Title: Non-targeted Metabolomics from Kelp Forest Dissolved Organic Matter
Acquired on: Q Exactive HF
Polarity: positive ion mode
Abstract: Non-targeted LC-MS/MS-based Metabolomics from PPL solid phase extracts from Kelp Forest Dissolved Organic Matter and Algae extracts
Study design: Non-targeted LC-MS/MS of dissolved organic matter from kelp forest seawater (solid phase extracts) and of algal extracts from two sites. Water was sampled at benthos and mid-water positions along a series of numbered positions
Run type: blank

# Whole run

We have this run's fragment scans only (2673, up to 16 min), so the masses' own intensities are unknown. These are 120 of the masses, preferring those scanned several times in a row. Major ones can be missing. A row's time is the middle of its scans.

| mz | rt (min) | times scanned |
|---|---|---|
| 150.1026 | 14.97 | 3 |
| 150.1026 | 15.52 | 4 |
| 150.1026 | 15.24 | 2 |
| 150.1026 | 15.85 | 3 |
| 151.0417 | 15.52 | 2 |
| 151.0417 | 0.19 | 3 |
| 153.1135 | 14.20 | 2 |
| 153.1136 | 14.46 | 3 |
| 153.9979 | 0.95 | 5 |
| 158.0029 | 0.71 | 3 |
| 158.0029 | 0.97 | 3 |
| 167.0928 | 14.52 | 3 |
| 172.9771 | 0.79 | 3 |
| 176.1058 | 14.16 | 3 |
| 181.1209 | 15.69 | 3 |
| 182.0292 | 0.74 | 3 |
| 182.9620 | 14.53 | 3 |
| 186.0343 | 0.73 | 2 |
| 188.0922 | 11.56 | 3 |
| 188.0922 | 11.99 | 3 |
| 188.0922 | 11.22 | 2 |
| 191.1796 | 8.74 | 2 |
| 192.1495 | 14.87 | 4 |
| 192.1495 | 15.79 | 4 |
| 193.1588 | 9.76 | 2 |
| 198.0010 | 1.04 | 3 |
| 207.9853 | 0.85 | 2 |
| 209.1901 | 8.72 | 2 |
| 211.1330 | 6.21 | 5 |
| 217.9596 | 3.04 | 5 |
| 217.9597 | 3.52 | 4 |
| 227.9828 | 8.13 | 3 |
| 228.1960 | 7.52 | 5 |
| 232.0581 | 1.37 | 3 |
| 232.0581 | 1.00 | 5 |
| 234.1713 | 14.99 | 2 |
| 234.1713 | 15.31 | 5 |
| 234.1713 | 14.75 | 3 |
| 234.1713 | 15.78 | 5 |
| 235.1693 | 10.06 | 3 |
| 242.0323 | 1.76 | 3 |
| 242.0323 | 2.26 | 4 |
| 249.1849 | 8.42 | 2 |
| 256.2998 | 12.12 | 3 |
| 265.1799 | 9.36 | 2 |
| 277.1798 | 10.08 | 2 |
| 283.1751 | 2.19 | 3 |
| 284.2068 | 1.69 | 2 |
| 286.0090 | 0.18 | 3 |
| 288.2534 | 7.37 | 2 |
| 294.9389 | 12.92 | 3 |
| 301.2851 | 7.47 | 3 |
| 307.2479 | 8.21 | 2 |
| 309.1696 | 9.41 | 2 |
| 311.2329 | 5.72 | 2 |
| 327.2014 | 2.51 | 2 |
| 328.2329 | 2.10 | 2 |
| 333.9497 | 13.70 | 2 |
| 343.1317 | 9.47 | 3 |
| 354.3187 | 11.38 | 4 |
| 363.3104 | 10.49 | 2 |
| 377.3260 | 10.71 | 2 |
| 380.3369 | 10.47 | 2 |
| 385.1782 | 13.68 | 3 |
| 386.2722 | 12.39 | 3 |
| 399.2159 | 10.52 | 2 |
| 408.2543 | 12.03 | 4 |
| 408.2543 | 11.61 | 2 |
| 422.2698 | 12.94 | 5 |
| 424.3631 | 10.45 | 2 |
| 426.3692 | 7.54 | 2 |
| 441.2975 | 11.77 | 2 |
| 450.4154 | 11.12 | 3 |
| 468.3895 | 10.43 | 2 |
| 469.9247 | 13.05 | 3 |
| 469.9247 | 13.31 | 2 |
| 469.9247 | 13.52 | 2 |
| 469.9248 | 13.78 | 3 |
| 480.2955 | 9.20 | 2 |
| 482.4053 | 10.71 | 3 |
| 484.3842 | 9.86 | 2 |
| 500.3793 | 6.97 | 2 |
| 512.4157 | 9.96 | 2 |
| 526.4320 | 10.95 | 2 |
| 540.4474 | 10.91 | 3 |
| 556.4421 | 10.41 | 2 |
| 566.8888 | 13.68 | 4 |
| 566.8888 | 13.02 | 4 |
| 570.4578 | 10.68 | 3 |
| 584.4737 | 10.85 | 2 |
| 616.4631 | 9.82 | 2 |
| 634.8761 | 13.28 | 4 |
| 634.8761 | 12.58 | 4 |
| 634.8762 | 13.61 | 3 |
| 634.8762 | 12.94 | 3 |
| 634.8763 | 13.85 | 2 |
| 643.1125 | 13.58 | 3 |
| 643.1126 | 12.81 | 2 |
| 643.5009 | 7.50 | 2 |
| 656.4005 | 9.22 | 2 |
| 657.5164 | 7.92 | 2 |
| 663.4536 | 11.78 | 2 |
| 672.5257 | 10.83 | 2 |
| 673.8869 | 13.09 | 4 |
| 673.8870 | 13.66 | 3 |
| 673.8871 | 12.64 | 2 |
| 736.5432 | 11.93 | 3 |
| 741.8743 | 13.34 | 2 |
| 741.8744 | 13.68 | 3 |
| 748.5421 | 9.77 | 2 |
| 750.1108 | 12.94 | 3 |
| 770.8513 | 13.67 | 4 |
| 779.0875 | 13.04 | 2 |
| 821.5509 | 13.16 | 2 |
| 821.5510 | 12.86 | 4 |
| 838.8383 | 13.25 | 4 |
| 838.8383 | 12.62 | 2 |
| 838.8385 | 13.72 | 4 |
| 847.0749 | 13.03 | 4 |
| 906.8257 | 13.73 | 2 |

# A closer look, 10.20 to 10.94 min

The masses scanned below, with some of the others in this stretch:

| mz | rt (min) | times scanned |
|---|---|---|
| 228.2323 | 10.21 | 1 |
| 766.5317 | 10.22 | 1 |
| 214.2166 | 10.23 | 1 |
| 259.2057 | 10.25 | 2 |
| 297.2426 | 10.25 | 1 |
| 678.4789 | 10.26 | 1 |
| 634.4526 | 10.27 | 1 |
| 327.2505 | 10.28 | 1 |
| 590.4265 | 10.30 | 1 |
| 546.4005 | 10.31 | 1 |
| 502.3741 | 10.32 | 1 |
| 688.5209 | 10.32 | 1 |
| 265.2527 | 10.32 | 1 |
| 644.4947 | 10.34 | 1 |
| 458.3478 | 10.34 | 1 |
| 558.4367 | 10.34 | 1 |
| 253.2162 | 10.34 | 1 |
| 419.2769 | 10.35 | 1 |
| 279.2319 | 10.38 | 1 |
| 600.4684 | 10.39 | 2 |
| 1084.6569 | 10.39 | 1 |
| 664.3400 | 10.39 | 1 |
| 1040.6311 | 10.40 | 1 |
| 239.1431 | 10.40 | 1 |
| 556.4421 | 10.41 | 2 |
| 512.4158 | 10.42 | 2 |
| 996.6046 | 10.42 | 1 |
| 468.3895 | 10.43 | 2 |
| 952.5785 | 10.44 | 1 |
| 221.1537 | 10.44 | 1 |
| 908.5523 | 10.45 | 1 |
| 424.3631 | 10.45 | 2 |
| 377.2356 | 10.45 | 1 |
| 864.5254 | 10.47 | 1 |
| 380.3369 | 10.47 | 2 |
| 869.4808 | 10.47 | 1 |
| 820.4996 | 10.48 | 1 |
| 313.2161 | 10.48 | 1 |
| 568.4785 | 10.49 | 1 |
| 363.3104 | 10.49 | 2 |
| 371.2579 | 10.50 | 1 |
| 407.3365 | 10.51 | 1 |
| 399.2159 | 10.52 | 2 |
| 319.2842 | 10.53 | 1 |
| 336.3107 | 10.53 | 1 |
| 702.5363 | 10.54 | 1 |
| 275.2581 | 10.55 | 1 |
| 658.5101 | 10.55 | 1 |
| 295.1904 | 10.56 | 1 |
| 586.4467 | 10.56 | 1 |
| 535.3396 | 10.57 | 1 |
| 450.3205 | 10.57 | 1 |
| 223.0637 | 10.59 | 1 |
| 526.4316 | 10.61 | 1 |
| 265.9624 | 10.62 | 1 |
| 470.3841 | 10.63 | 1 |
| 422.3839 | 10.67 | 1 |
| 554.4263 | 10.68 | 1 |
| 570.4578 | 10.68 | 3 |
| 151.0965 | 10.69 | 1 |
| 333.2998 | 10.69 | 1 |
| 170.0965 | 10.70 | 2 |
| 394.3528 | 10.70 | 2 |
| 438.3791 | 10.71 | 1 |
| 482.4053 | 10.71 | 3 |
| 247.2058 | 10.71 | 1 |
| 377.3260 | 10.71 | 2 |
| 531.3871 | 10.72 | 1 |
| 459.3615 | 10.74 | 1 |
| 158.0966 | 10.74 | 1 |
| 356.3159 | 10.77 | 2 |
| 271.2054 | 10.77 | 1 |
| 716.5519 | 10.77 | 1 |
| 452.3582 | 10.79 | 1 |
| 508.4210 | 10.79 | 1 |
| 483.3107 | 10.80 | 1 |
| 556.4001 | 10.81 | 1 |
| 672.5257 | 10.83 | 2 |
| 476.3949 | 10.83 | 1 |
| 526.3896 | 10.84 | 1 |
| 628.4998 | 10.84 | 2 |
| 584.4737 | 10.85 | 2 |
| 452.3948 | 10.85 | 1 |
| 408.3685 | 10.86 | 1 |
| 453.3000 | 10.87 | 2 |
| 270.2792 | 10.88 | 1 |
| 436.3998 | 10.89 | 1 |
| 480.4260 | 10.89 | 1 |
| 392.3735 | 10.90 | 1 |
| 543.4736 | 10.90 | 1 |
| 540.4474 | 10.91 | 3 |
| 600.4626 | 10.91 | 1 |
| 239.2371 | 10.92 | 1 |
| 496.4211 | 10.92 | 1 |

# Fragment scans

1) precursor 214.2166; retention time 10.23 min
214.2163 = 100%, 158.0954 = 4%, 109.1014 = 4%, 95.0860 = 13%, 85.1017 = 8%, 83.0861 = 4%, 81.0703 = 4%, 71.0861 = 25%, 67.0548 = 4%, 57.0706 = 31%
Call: The ion is C13H28NO+. Estimated probability 1.00.
Peak formulas, by exact mass:
  214.2163 precursor
  109.1014 C8H13+
  95.0860 C7H11+
  85.1017 C6H13+
  83.0861 C6H11+
  81.0703 C6H9+
  71.0861 C5H11+
  67.0548 C5H7+
  57.0706 C4H9+

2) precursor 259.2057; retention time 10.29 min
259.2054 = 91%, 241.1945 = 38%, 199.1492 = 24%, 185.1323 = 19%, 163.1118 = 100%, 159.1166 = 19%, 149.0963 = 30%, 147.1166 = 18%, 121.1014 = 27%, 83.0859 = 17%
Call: The ion is C18H27O+. Estimated probability 1.00.
Peak formulas, by exact mass:
  259.2054 precursor
  199.1492 C15H19+ (loss of C3H8O)
  185.1323 C14H17+ (loss of C4H10O)
  163.1118 C11H15O+ (loss of C7H12)
  159.1166 C12H15+
  149.0963 C10H13O+
  147.1166 C11H15+
  121.1014 C9H13+
  83.0859 C6H11+

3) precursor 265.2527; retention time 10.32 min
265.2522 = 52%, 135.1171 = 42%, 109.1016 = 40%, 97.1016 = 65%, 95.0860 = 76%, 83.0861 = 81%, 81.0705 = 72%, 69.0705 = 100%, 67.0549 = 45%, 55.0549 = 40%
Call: Lipid FA 18:1 (C18H34O2, [M+H-H2O]+), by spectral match. The chain is known only by its carbons and double bonds.
Peak formulas, by exact mass:
  265.2522 precursor
  135.1171 C10H15+
  109.1016 C8H13+
  97.1016 C7H13+
  95.0860 C7H11+
  83.0861 C6H11+
  81.0705 C6H9+
  69.0705 C5H9+
  67.0549 C5H7+
  55.0549 C4H7+

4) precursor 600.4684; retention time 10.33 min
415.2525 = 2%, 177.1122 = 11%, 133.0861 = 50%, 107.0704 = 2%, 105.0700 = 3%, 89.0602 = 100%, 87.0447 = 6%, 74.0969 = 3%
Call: [M+NH4]+ of C30H62O10; probably Polidocanol, CCCCCCCCCCCCOCCOCCOCCOCCOCCOCCOCCOCCOCCO or a near isomer. Estimated probability 0.88.
Peak formulas, by exact mass:
  177.1122 C8H17O4+
  133.0861 C6H13O3+
  89.0602 C4H9O2+
  87.0447 C4H7O2+

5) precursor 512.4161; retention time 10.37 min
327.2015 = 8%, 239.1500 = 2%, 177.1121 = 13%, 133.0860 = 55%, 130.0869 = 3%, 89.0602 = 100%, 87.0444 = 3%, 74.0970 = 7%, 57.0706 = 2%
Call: C26H58NO8+; most likely C26H54O8 as [M+NH4]+. No structure assigned. Estimated probability 0.93.
Structure candidates for C26H54O8 [M+NH4]+, most likely first:
  Dodecylheptaglycol, CCCCCCCCCCCCOCCOCCOCCOCCOCCOCCOCCO (0.32)
  CCCCCCCCCCC(C)OCCOCCOCCOCCOCCOCCOCCO (in silico) (0.04)
  not listed (0.64)
Peak formulas, by exact mass:
  327.2015 C14H31O8+
  177.1121 C8H17O4+
  133.0860 C6H13O3+
  89.0602 C4H9O2+

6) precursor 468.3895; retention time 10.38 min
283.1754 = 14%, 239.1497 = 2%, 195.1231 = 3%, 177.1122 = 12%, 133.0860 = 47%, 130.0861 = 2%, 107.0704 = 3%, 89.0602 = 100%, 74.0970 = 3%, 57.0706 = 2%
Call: C24H54NO7+; most likely C24H50O7 as [M+NH4]+. No structure assigned. Estimated probability 0.84.
Structure candidates for C24H50O7 [M+NH4]+, most likely first:
  Hexaethylene glycol monododecyl ether, CCCCCCCCCCCCOCCOCCOCCOCCOCCOCCO (0.38)
  CCCCCCCCCCC(C)OCCOCCOCCOCCOCCOCCO (in silico) (0.05)
  not listed (0.57)
Peak formulas, by exact mass:
  283.1754 C12H27O7+

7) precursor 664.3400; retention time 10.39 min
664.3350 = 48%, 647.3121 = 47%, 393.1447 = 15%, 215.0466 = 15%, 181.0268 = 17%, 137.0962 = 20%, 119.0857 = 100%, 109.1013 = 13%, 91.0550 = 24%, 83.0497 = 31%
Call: Small ions: 137.0962 C9H13O+, 119.0857 C9H11+, 109.1013 C8H13+, 83.0497 C5H7O+.

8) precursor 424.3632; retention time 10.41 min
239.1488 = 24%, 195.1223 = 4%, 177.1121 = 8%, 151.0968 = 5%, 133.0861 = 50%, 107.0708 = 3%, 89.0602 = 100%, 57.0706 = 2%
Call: [M+NH4]+ of C22H46O6; probably Laureth-5, CCCCCCCCCCCCOCCOCCOCCOCCOCCO or a near isomer. Estimated probability 0.78. Class: Organooxygen compounds.
Structure candidates for C22H46O6 [M+NH4]+, most likely first:
  Laureth-5, CCCCCCCCCCCCOCCOCCOCCOCCOCCO (0.49)
  CCCCCCCCCCC(C)OCCOCCOCCOCCOCCO (0.17)
  CCCCCCCCCC(CC)OCCOCCOCCOCCOCCO (0.09)
  CCCCCCCC(CCCC)OCCOCCOCCOCCOCCO (0.04)
  not listed (0.21)
Peak formulas, by exact mass:
  239.1488 C10H23O6+
  151.0968 C6H15O4+

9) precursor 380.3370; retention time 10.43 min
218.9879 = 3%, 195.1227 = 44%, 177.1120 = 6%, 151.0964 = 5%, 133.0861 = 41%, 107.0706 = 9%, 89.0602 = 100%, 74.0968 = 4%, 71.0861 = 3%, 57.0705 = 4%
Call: [M+NH4]+ of C20H42O5; a weak lead is 3,6,9,12-Tetraoxatetracosan-1-ol, CCCCCCCCCCCCOCCOCCOCCOCCO or something close to it. Estimated probability 0.68. Class: Organooxygen compounds.
Peak formulas, by exact mass:
  195.1227 C8H19O5+
  151.0964 C6H15O4+
  107.0706 C4H11O3+
  57.0705 C4H9+

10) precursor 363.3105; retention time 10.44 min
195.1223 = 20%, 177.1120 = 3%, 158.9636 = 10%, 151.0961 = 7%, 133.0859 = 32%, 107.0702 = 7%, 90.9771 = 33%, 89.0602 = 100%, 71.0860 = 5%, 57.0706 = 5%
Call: Elutes with scan 9, and the two masses fit one molecule, C20H42O5, as [M+NH4]+ there and [M+H]+ here. That would make the ion C20H43O5+.
Peak formulas, by exact mass:
  195.1223 C8H19O5+
  151.0961 C6H15O4+
  107.0702 C4H11O3+
  71.0860 C5H11+
  57.0706 C4H9+

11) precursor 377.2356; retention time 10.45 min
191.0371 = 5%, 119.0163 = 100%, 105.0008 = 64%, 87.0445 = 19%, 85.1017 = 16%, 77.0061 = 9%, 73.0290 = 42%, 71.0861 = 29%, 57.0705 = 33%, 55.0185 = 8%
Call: C19H37O5S+; most likely C19H36O5S as [M+H]+. No structure assigned. Estimated probability 0.89. Class: Carboxylic acids and derivatives.
Peak formulas, by exact mass:
  191.0371 C7H11O4S+
  119.0163 C4H7O2S+
  105.0008 C3H5O2S+
  87.0445 C4H7O2+
  85.1017 C6H13+
  77.0061 C2H5OS+
  73.0290 C3H5O2+
  71.0861 C5H11+
  57.0705 C4H9+
  55.0185 C3H3O+

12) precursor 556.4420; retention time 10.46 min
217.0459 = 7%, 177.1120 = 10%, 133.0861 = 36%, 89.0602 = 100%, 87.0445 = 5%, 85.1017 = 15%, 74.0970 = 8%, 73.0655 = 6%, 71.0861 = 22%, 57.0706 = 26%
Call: [M+NH4]+ of C28H58O9; probably Octaethylene glycol monododecyl ether, CCCCCCCCCCCCOCCOCCOCCOCCOCCOCCOCCOCCO or a near isomer. Estimated probability 0.74. Class: Organooxygen compounds.
Peak formulas, by exact mass:
  177.1120 C8H17O4+
  133.0861 C6H13O3+
  89.0602 C4H9O2+
  87.0445 C4H7O2+
  85.1017 C6H13+
  73.0655 C4H9O+
  71.0861 C5H11+
  57.0706 C4H9+

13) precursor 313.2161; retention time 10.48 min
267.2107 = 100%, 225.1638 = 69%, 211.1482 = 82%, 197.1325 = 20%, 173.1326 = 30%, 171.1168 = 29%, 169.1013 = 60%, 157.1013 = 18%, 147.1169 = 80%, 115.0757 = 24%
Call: The ion is C21H29O2+. Estimated probability 1.00.
Peak formulas, by exact mass:
  267.2107 C20H27+ (loss of CH2O2)
  225.1638 C17H21+ (loss of C4H8O2)
  211.1482 C16H19+
  197.1325 C15H17+
  173.1326 C13H17+
  171.1168 C13H15+
  169.1013 C13H13+
  157.1013 C12H13+
  147.1169 C11H15+
  115.0757 C6H11O2+

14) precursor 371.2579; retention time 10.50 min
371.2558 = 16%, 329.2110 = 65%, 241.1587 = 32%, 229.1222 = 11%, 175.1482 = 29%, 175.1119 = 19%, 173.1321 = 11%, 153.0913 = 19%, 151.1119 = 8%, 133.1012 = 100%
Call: The ion is C24H35O3+. Estimated probability 0.95.
Peak formulas, by exact mass:
  371.2558 precursor
  329.2110 C21H29O3+ (loss of C3H6)
  241.1587 C17H21O+
  229.1222 C15H17O2+
  175.1482 C13H19+
  175.1119 C12H15O+
  173.1321 C13H17+
  153.0913 C9H13O2+
  151.1119 C10H15O+
  133.1012 C10H13+

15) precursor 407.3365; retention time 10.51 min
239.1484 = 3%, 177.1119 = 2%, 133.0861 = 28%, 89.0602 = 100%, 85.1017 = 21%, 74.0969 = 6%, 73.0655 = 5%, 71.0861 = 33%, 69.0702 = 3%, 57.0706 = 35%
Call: Appears at about the same time as scan 8, and the two masses fit one molecule, C22H46O6, as [M+NH4]+ there and [M+H]+ here. [M+H]+ of Laureth-5 (C22H46O6); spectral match. CCCCCCCCCCCCOCCOCCOCCOCCOCCO Chain, branch and double-bond positions are not determined.
Peak formulas, by exact mass:
  85.1017 C6H13+
  73.0655 C4H9O+
  71.0861 C5H11+
  69.0702 C5H9+
  57.0706 C4H9+

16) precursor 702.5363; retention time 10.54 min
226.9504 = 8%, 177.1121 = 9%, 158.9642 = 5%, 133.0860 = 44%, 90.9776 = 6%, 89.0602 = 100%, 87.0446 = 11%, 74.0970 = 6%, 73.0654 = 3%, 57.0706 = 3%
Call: [M+NH4]+ of C35H72O12; a weak lead is CCCCCCCCCCCCCOCCOCCOCCOCCOCCOCCOCCOCCOCCOCCOCCO or something close to it. Estimated probability 0.59.
Peak formulas, by exact mass:
  177.1121 C8H17O4+
  133.0860 C6H13O3+
  89.0602 C4H9O2+
  87.0446 C4H7O2+

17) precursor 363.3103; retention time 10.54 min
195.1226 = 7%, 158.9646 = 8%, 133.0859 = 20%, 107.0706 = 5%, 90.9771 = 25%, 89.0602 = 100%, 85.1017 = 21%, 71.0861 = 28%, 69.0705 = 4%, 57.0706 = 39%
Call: Elutes with scan 9, and together they fit one molecule, C20H42O5, as [M+NH4]+ there and [M+H]+ here. [M+H]+ of C20H42O5; a weak lead is 3,6,9,12-Tetraoxatetracosan-1-ol, CCCCCCCCCCCCOCCOCCOCCOCCO or something close to it. Estimated probability 0.60. Class: Organooxygen compounds.
Peak formulas, by exact mass:
  195.1226 C8H19O5+
  107.0706 C4H11O3+
  85.1017 C6H13+
  71.0861 C5H11+
  57.0706 C4H9+

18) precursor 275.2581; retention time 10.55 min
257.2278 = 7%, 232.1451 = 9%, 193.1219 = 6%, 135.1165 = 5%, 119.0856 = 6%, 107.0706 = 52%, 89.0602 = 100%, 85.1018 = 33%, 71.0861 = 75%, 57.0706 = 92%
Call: [M+H]+ of C16H34O3; probably 2-(2-dodecoxyethoxy)ethanol, CCCCCCCCCCCCOCCOCCO or a near isomer. Estimated probability 0.76. Class: Organooxygen compounds.
Peak formulas, by exact mass:
  135.1165 C10H15+
  107.0706 C4H11O3+
  85.1018 C6H13+
  71.0861 C5H11+
  57.0706 C4H9+

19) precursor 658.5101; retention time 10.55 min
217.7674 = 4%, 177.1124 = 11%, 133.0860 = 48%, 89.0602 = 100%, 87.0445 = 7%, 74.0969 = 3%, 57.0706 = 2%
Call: C33H72NO11+; most likely C33H68O11 as [M+NH4]+. No structure assigned. Estimated probability 0.78.
Structure candidates for C33H68O11 [M+NH4]+, most likely first:
  C13-Alcohol-10-ethoxylate, CCCCCCCCCCCCCOCCOCCOCCOCCOCCOCCOCCOCCOCCOCCO (0.23)
  CCCCCCCCCCCC(C)OCCOCCOCCOCCOCCOCCOCCOCCOCCOCCO (0.20)
  CC(C)CCCCCCCCCCOCCOCCOCCOCCOCCOCCOCCOCCOCCOCCO (0.05)
  not listed (0.52)
Peak formulas, by exact mass:
  177.1124 C8H17O4+
  133.0860 C6H13O3+
  89.0602 C4H9O2+
  87.0445 C4H7O2+

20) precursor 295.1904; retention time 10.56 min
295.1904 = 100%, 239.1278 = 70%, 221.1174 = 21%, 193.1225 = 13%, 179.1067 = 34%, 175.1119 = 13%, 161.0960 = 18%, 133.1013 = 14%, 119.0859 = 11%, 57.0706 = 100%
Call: [M+H]+ of C17H26O4; a weak lead is CC(C)(C)C1=CC(O)(CCC(=O)O)C=C(C(C)(C)C)C1=O or something close to it. Estimated probability 0.56.
Structure candidates for C17H26O4 [M+H]+, most likely first:
  CC(C)(C)C1=CC(O)(CCC(=O)O)C=C(C(C)(C)C)C1=O (0.24)
  not listed (0.76)
Peak formulas, by exact mass:
  295.1904 precursor
  239.1278 C13H19O4+ (loss of C4H8)
  221.1174 C13H17O3+ (loss of C4H10O)
  193.1225 C12H17O2+
  179.1067 C11H15O2+
  175.1119 C12H15O+
  161.0960 C11H13O+
  133.1013 C10H13+
  119.0859 C9H11+
  57.0706 C4H9+

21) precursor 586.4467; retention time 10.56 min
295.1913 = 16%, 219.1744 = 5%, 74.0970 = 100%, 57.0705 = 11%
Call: Precursor ion composition C36H60NO5+; no structure assigned.
Peak formulas, by exact mass:
  295.1913 C17H27O4+
  219.1744 C15H23O+
  57.0705 C4H9+

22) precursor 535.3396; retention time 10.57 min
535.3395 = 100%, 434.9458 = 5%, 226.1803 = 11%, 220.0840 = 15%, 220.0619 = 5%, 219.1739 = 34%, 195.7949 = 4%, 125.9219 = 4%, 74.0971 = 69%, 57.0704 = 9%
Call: Small ions: 74.0971 C4H12N+, 57.0704 C4H9+.

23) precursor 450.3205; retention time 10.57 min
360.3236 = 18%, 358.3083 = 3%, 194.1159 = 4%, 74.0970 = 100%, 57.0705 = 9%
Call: Small ions: 74.0970 C4H12N+, 57.0705 C4H9+. Formula candidates: C26H44NO5+ 0.41.

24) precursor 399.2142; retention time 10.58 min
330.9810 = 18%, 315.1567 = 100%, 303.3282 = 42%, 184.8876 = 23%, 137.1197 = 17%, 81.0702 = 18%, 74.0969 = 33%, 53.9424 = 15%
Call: Ion formula probably C22H32NaO5+.

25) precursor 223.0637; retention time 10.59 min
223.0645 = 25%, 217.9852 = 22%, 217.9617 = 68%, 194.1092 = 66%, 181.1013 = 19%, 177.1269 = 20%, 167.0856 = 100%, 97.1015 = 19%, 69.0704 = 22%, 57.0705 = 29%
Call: Small ions: 97.1015 C7H13+, 69.0704 C5H9+, 57.0705 C4H9+.

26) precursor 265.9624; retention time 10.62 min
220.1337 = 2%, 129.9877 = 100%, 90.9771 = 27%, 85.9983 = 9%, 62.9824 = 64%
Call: Likely inorganic or metal-containing ion. Estimated probability 0.80.

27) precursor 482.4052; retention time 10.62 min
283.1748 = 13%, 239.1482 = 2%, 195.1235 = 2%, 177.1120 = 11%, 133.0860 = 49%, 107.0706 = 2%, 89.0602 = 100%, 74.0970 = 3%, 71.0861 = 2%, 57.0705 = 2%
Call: C25H56NO7+; most likely C25H52O7 as [M+NH4]+. No structure assigned. Estimated probability 0.88.
Structure candidates for C25H52O7 [M+NH4]+, most likely first:
  CCCCCCCCCCCCCOCCOCCOCCOCCOCCOCCO (0.27)
  CCCCCCCCCCCC(C)OCCOCCOCCOCCOCCOCCO (in silico) (0.08)
  not listed (0.65)

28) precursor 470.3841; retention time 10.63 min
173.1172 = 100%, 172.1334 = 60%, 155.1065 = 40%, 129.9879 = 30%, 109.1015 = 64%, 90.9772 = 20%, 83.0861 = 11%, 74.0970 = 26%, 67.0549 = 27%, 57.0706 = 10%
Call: The ion is C27H52NO5+. Estimated probability 0.94.
Peak formulas, by exact mass:
  173.1172 C9H17O3+
  172.1334 C9H18NO2+
  155.1065 C9H15O2+
  109.1015 C8H13+
  83.0861 C6H11+
  67.0549 C5H7+
  57.0706 C4H9+

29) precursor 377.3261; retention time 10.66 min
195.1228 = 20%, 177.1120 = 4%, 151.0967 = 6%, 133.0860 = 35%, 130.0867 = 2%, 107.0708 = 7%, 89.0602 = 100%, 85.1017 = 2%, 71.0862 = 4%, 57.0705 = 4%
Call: [M+H]+ of C21H44O5; a weak lead is 2-[2-[2-(2-tridecoxyethoxy)ethoxy]ethoxy]ethanol, CCCCCCCCCCCCCOCCOCCOCCOCCO or something close to it. Estimated probability 0.58.
Peak formulas, by exact mass:
  195.1228 C8H19O5+
  151.0967 C6H15O4+
  107.0708 C4H11O3+
  57.0705 C4H9+

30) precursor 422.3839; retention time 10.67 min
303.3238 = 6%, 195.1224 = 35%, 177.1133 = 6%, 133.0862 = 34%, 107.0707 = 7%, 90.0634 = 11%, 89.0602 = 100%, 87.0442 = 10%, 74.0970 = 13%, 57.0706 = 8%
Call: [M+NH4]+ of C23H48O5; a weak lead is 2-[2-[2-(2-pentadecoxyethoxy)ethoxy]ethoxy]ethanol, CCCCCCCCCCCCCCCOCCOCCOCCOCCO or something close to it. Estimated probability 0.50.
Peak formulas, by exact mass:
  195.1224 C8H19O5+
  107.0707 C4H11O3+
  87.0442 C4H7O2+
  57.0706 C4H9+

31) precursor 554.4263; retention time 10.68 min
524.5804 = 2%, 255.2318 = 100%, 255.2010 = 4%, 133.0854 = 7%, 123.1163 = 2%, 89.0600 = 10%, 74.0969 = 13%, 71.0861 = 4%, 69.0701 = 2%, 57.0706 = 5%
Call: C28H60NO9+; most likely C28H56O9 as [M+NH4]+. No structure assigned. Estimated probability 0.95.
Structure candidates for C28H56O9 [M+NH4]+, most likely first:
  CCCCCCCCCCCCCC(=O)OCCOCCOCCOCCOCCOCCOCCO (0.50)
  not listed (0.50)
Peak formulas, by exact mass:
  255.2318 C16H31O2+
  133.0854 C6H13O3+
  89.0600 C4H9O2+
  57.0706 C4H9+

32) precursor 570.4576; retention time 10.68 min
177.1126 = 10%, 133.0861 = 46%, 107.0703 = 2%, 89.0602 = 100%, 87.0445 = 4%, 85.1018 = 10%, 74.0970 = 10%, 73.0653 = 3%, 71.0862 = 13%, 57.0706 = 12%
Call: [M+NH4]+ of C29H60O9; a weak lead is CCCCCCCCCCCCCOCCOCCOCCOCCOCCOCCOCCOCCO or something close to it. Estimated probability 0.54.
Peak formulas, by exact mass:
  177.1126 C8H17O4+
  133.0861 C6H13O3+
  89.0602 C4H9O2+
  85.1018 C6H13+
  71.0862 C5H11+
  57.0706 C4H9+

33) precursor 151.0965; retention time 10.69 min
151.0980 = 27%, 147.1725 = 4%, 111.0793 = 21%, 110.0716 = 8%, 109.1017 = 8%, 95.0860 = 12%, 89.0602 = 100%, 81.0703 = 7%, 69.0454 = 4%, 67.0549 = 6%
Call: The ion is C6H15O4+. Estimated probability 1.00. Class: Organooxygen compounds. Possibly formed in the source.
Peak formulas, by exact mass:
  151.0980 precursor
  89.0602 C4H9O2+ (loss of C2H6O2)
  67.0549 C5H7+

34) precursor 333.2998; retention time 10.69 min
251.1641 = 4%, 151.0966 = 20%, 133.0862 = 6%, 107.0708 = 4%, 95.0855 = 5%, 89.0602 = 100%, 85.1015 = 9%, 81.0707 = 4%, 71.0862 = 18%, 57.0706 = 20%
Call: [M+H]+ of C19H40O4; a weak lead is 2-[2-(2-tridecoxyethoxy)ethoxy]ethanol, CCCCCCCCCCCCCOCCOCCOCCO or something close to it. Estimated probability 0.64.
Peak formulas, by exact mass:
  151.0966 C6H15O4+
  107.0708 C4H11O3+
  95.0855 C7H11+
  85.1015 C6H13+
  71.0862 C5H11+
  57.0706 C4H9+

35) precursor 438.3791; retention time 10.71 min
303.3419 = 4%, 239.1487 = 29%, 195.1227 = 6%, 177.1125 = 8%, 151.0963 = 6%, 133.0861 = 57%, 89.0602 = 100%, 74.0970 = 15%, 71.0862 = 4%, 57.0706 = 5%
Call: C23H52NO6+; most likely C23H48O6 as [M+NH4]+. No structure assigned. Estimated probability 0.94.
Structure candidates for C23H48O6 [M+NH4]+, most likely first:
  2-[2-[2-[2-(2-tridecoxyethoxy)ethoxy]ethoxy]ethoxy]ethanol, CCCCCCCCCCCCCOCCOCCOCCOCCOCCO (0.19)
  CCCCCCCCCCCC(C)OCCOCCOCCOCCOCCO (in silico) (0.13)
  not listed (0.68)
Peak formulas, by exact mass:
  239.1487 C10H23O6+
  195.1227 C8H19O5+
  151.0963 C6H15O4+
  71.0862 C5H11+
  57.0706 C4H9+

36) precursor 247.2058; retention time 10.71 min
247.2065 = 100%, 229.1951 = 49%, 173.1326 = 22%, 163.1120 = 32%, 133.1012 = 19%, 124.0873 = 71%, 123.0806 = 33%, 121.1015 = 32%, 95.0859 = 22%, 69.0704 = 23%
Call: The ion is C17H27O+. Estimated probability 1.00.
Structure candidates for C17H26O [M+H]+, most likely first:
  Acetylcedrene, CC(=O)C1=C(C)C2CC3(C1)C(C)CCC3C2(C)C (0.09)
  C=C1CCC23CC1C(C)(C)C2C(C(C)=O)CC3C (0.04)
  not listed (0.87)
Peak formulas, by exact mass:
  247.2065 precursor
  229.1951 C17H25+ (loss of H2O)
  173.1326 C13H17+ (loss of C4H10O)
  163.1120 C11H15O+ (loss of C6H12)
  133.1012 C10H13+
  123.0806 C8H11O+
  121.1015 C9H13+
  95.0859 C7H11+
  69.0704 C5H9+

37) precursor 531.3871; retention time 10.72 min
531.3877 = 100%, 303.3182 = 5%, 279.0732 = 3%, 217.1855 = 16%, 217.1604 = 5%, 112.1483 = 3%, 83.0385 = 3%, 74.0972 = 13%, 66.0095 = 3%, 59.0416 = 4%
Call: The ion is C27H56NaO8+. Another ion of the same compound would help confirm this.

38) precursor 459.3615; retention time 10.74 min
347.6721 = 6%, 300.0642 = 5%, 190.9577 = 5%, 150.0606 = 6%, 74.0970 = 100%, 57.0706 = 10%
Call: Small ions: 74.0970 C4H12N+. Formula candidates: C25H51N2O3S+ 0.13.

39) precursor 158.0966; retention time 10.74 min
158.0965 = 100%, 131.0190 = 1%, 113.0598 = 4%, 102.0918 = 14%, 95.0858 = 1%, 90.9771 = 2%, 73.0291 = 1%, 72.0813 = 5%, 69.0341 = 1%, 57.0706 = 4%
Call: Small ions: 57.0706 C4H9+.

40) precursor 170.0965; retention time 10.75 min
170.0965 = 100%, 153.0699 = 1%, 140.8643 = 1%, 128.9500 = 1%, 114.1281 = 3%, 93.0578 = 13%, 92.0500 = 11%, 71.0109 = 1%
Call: The ion is C12H12N+. Estimated probability 1.00.
Peak formulas, by exact mass:
  170.0965 precursor
  153.0699 C12H9+ (loss of NH3)
  93.0578 C6H7N+•
  92.0500 C6H6N+ (loss of C6H6)

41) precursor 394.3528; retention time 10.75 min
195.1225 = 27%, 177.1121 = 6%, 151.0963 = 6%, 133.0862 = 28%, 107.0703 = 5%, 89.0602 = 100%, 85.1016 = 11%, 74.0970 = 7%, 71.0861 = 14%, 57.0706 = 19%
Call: Comes out with scan 29, and together they fit one molecule, C21H44O5, as [M+H]+ there and [M+NH4]+ here. The ion is then C21H48NO5+.
Peak formulas, by exact mass:
  195.1225 C8H19O5+
  151.0963 C6H15O4+
  107.0703 C4H11O3+
  85.1016 C6H13+
  71.0861 C5H11+
  57.0706 C4H9+

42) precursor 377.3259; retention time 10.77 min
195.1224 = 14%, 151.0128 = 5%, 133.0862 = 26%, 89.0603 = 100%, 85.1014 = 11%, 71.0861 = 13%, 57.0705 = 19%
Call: [M+H]+ of C21H44O5; a weak lead is 2-[2-[2-(2-tridecoxyethoxy)ethoxy]ethoxy]ethanol, CCCCCCCCCCCCCOCCOCCOCCOCCO or something close to it. Estimated probability 0.58. Class: Organooxygen compounds.
Peak formulas, by exact mass:
  195.1224 C8H19O5+
  85.1014 C6H13+
  71.0861 C5H11+
  57.0705 C4H9+

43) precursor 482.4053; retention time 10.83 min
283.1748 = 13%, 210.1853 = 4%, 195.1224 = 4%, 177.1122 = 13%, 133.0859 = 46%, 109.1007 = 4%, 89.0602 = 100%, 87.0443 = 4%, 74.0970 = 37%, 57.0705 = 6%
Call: The ion is C25H56NO7+. Estimated probability 0.95.
Peak formulas, by exact mass:
  195.1224 C8H19O5+
  57.0705 C4H9+

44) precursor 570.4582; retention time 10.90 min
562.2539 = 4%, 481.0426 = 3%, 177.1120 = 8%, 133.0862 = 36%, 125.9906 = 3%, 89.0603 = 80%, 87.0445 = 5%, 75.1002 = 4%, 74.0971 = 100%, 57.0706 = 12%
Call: Ion formula probably C29H64NO9+. Estimated probability 0.83.
Peak formulas, by exact mass:
  177.1120 C8H17O4+
  133.0862 C6H13O3+
  89.0603 C4H9O2+
  87.0445 C4H7O2+
  57.0706 C4H9+

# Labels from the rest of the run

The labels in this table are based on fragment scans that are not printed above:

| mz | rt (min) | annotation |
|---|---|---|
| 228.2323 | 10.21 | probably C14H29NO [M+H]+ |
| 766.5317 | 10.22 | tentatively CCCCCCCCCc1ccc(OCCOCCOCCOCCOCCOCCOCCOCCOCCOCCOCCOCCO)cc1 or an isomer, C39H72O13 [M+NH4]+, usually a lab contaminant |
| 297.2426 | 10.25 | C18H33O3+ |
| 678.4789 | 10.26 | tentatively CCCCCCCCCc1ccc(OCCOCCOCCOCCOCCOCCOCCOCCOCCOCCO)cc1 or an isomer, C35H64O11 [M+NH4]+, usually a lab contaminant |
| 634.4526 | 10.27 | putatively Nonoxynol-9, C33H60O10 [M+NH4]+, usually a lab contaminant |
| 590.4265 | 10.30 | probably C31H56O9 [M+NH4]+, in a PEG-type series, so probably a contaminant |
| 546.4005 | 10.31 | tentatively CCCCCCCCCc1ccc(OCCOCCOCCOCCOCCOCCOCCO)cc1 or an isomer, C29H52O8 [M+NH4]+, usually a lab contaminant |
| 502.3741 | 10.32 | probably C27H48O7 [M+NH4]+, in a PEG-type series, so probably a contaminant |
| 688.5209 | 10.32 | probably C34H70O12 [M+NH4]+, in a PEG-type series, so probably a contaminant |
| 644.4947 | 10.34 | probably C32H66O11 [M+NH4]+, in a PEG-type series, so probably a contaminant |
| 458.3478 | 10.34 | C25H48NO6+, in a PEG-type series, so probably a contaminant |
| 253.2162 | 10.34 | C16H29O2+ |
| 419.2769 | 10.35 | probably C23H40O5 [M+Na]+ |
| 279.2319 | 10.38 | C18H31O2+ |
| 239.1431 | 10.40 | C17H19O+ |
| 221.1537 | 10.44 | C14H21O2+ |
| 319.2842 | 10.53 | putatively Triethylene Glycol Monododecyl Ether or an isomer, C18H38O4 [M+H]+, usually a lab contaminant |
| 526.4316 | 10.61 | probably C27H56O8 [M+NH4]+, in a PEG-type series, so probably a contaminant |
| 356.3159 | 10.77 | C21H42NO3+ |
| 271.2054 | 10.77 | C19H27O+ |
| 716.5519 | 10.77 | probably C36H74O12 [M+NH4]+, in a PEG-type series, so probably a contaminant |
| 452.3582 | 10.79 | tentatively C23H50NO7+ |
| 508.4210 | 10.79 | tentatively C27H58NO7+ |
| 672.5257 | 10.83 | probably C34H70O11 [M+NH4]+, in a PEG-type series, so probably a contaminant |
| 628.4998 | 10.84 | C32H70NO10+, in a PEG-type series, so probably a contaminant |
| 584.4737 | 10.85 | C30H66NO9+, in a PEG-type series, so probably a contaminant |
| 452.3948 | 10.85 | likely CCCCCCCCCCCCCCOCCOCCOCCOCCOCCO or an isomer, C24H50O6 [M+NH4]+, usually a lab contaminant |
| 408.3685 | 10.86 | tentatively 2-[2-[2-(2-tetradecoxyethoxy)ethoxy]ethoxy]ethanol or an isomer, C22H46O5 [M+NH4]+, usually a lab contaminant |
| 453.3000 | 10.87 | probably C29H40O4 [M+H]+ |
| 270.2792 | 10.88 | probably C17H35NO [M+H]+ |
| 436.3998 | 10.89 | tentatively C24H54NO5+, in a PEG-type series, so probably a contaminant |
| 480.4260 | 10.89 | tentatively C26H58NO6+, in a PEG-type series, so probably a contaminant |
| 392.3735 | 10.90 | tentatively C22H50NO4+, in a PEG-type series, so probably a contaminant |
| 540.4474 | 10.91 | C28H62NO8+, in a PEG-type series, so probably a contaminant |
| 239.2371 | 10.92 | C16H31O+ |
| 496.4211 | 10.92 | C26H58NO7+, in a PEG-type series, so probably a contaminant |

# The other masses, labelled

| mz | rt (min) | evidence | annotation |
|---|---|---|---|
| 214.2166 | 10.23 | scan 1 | C13H28NO+ |
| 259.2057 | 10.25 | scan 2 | C18H27O+ |
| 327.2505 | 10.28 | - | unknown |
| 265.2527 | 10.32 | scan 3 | putatively FA 18:1, C18H34O2 [M+H-H2O]+ |
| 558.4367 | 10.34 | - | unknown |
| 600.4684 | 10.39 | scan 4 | likely Polidocanol or an isomer, C30H62O10 [M+NH4]+, usually a lab contaminant |
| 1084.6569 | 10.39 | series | likely a PEG-type polymer or detergent, one of a series with steps of C2H4O |
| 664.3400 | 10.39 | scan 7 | unknown |
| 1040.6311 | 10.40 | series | likely a PEG-type polymer or detergent, one of a series with steps of C2H4O |
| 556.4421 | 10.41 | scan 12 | likely Octaethylene glycol monododecyl ether or an isomer, C28H58O9 [M+NH4]+, usually a lab contaminant |
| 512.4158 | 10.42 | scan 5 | probably C26H54O8 [M+NH4]+, in a PEG-type series, so probably a contaminant |
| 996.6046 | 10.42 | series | likely a PEG-type polymer or detergent, one of a series with steps of C2H4O |
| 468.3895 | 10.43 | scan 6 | probably C24H50O7 [M+NH4]+, in a PEG-type series, so probably a contaminant |
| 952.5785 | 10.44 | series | likely a PEG-type polymer or detergent, one of a series with steps of C2H4O |
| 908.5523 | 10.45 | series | likely a PEG-type polymer or detergent, one of a series with steps of C2H4O |
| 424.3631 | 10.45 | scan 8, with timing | probably [M+NH4]+ of the molecule that gives 407.3365 (putatively Laureth-5 or an isomer), usually a lab contaminant |
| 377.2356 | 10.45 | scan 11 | probably C19H36O5S [M+H]+ |
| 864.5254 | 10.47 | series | likely a PEG-type polymer or detergent, one of a series with steps of C2H4O |
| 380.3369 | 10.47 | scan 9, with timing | probably [M+NH4]+ of the molecule that gives 363.3104 (tentatively 3,6,9,12-Tetraoxatetracosan-1-ol or an isomer), usually a lab contaminant |
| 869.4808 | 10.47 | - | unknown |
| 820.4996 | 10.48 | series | likely a PEG-type polymer or detergent, one of a series with steps of C2H4O |
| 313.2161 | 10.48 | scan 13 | C21H29O2+ |
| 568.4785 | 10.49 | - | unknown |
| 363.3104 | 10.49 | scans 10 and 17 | tentatively 3,6,9,12-Tetraoxatetracosan-1-ol or an isomer, C20H42O5 [M+H]+, usually a lab contaminant |
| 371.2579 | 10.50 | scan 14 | C24H35O3+ |
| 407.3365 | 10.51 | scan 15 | putatively Laureth-5 or an isomer, C22H46O6 [M+H]+, usually a lab contaminant |
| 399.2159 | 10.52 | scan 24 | tentatively C22H32NaO5+ |
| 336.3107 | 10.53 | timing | probably [M+NH4]+ of the molecule that gives 319.2842 (putatively Triethylene Glycol Monododecyl Ether or an isomer), usually a lab contaminant |
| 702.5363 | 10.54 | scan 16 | tentatively CCCCCCCCCCCCCOCCOCCOCCOCCOCCOCCOCCOCCOCCOCCOCCO or an isomer, C35H72O12 [M+NH4]+, usually a lab contaminant |
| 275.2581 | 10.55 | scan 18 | likely 2-(2-dodecoxyethoxy)ethanol or an isomer, C16H34O3 [M+H]+, usually a lab contaminant |
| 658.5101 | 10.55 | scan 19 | probably C33H68O11 [M+NH4]+ |
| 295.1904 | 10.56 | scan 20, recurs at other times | tentatively CC(C)(C)C1=CC(O)(CCC(=O)O)C=C(C(C)(C)C)C1=O or an isomer, C17H26O4 [M+H]+, usually a lab contaminant (perhaps background, or a peak's tail) |
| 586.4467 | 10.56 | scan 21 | C36H60NO5+ |
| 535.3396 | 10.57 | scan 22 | unknown |
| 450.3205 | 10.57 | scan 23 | unknown |
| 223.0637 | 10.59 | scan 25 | unknown |
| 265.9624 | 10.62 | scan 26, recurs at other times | probably an inorganic or metal-containing ion (perhaps background, or a peak's tail) |
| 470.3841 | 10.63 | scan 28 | C27H52NO5+ |
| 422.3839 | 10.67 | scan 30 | tentatively 2-[2-[2-(2-pentadecoxyethoxy)ethoxy]ethoxy]ethanol or an isomer, C23H48O5 [M+NH4]+, usually a lab contaminant |
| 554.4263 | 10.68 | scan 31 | probably C28H56O9 [M+NH4]+ |
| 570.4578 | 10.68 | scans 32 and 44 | tentatively CCCCCCCCCCCCCOCCOCCOCCOCCOCCOCCOCCOCCO or an isomer, C29H60O9 [M+NH4]+, usually a lab contaminant |
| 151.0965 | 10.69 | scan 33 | C6H15O4+ |
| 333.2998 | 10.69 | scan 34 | tentatively 2-[2-(2-tridecoxyethoxy)ethoxy]ethanol or an isomer, C19H40O4 [M+H]+, usually a lab contaminant |
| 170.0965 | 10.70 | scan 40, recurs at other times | C12H12N+ (perhaps background, or a peak's tail) |
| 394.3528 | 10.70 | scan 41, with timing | probably [M+NH4]+ of the molecule that gives 377.3260 (C21H44O5), usually a lab contaminant |
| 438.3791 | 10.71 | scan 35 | probably C23H48O6 [M+NH4]+, in a PEG-type series, so probably a contaminant |
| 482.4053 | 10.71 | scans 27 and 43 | probably C25H52O7 [M+NH4]+, in a PEG-type series, so probably a contaminant |
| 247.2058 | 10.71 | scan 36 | C17H27O+ |
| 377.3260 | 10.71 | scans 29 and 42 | tentatively 2-[2-[2-(2-tridecoxyethoxy)ethoxy]ethoxy]ethanol or an isomer, C21H44O5 [M+H]+, usually a lab contaminant |
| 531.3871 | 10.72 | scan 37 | probably C27H56NaO8+ |
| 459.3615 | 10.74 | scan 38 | unknown |
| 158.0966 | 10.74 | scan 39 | unknown |
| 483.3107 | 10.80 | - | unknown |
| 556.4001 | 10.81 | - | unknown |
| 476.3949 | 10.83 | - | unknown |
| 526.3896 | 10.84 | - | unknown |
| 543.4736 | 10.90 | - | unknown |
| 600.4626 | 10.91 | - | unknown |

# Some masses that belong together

- At 10.49 min, 2 masses probably come from one molecule, tentatively 3,6,9,12-Tetraoxatetracosan-1-ol or an isomer (C20H42O5), usually a lab contaminant: 363.3104 [M+H]+ and 380.3369 [M+NH4]+.
- At 10.51 min, 2 masses probably come from one molecule, putatively Laureth-5 or an isomer (C22H46O6), usually a lab contaminant: 407.3365 [M+H]+ and 424.3631 [M+NH4]+.
- At 10.53 min, 2 masses probably come from one molecule, putatively Triethylene Glycol Monododecyl Ether or an isomer (C18H38O4), usually a lab contaminant: 319.2842 [M+H]+ and 336.3107 [M+NH4]+.
- At 10.71 min, 2 masses probably come from one molecule, tentatively 2-[2-[2-(2-tridecoxyethoxy)ethoxy]ethoxy]ethanol or an isomer (C21H44O5), usually a lab contaminant: 377.3260 [M+H]+ and 394.3528 [M+NH4]+.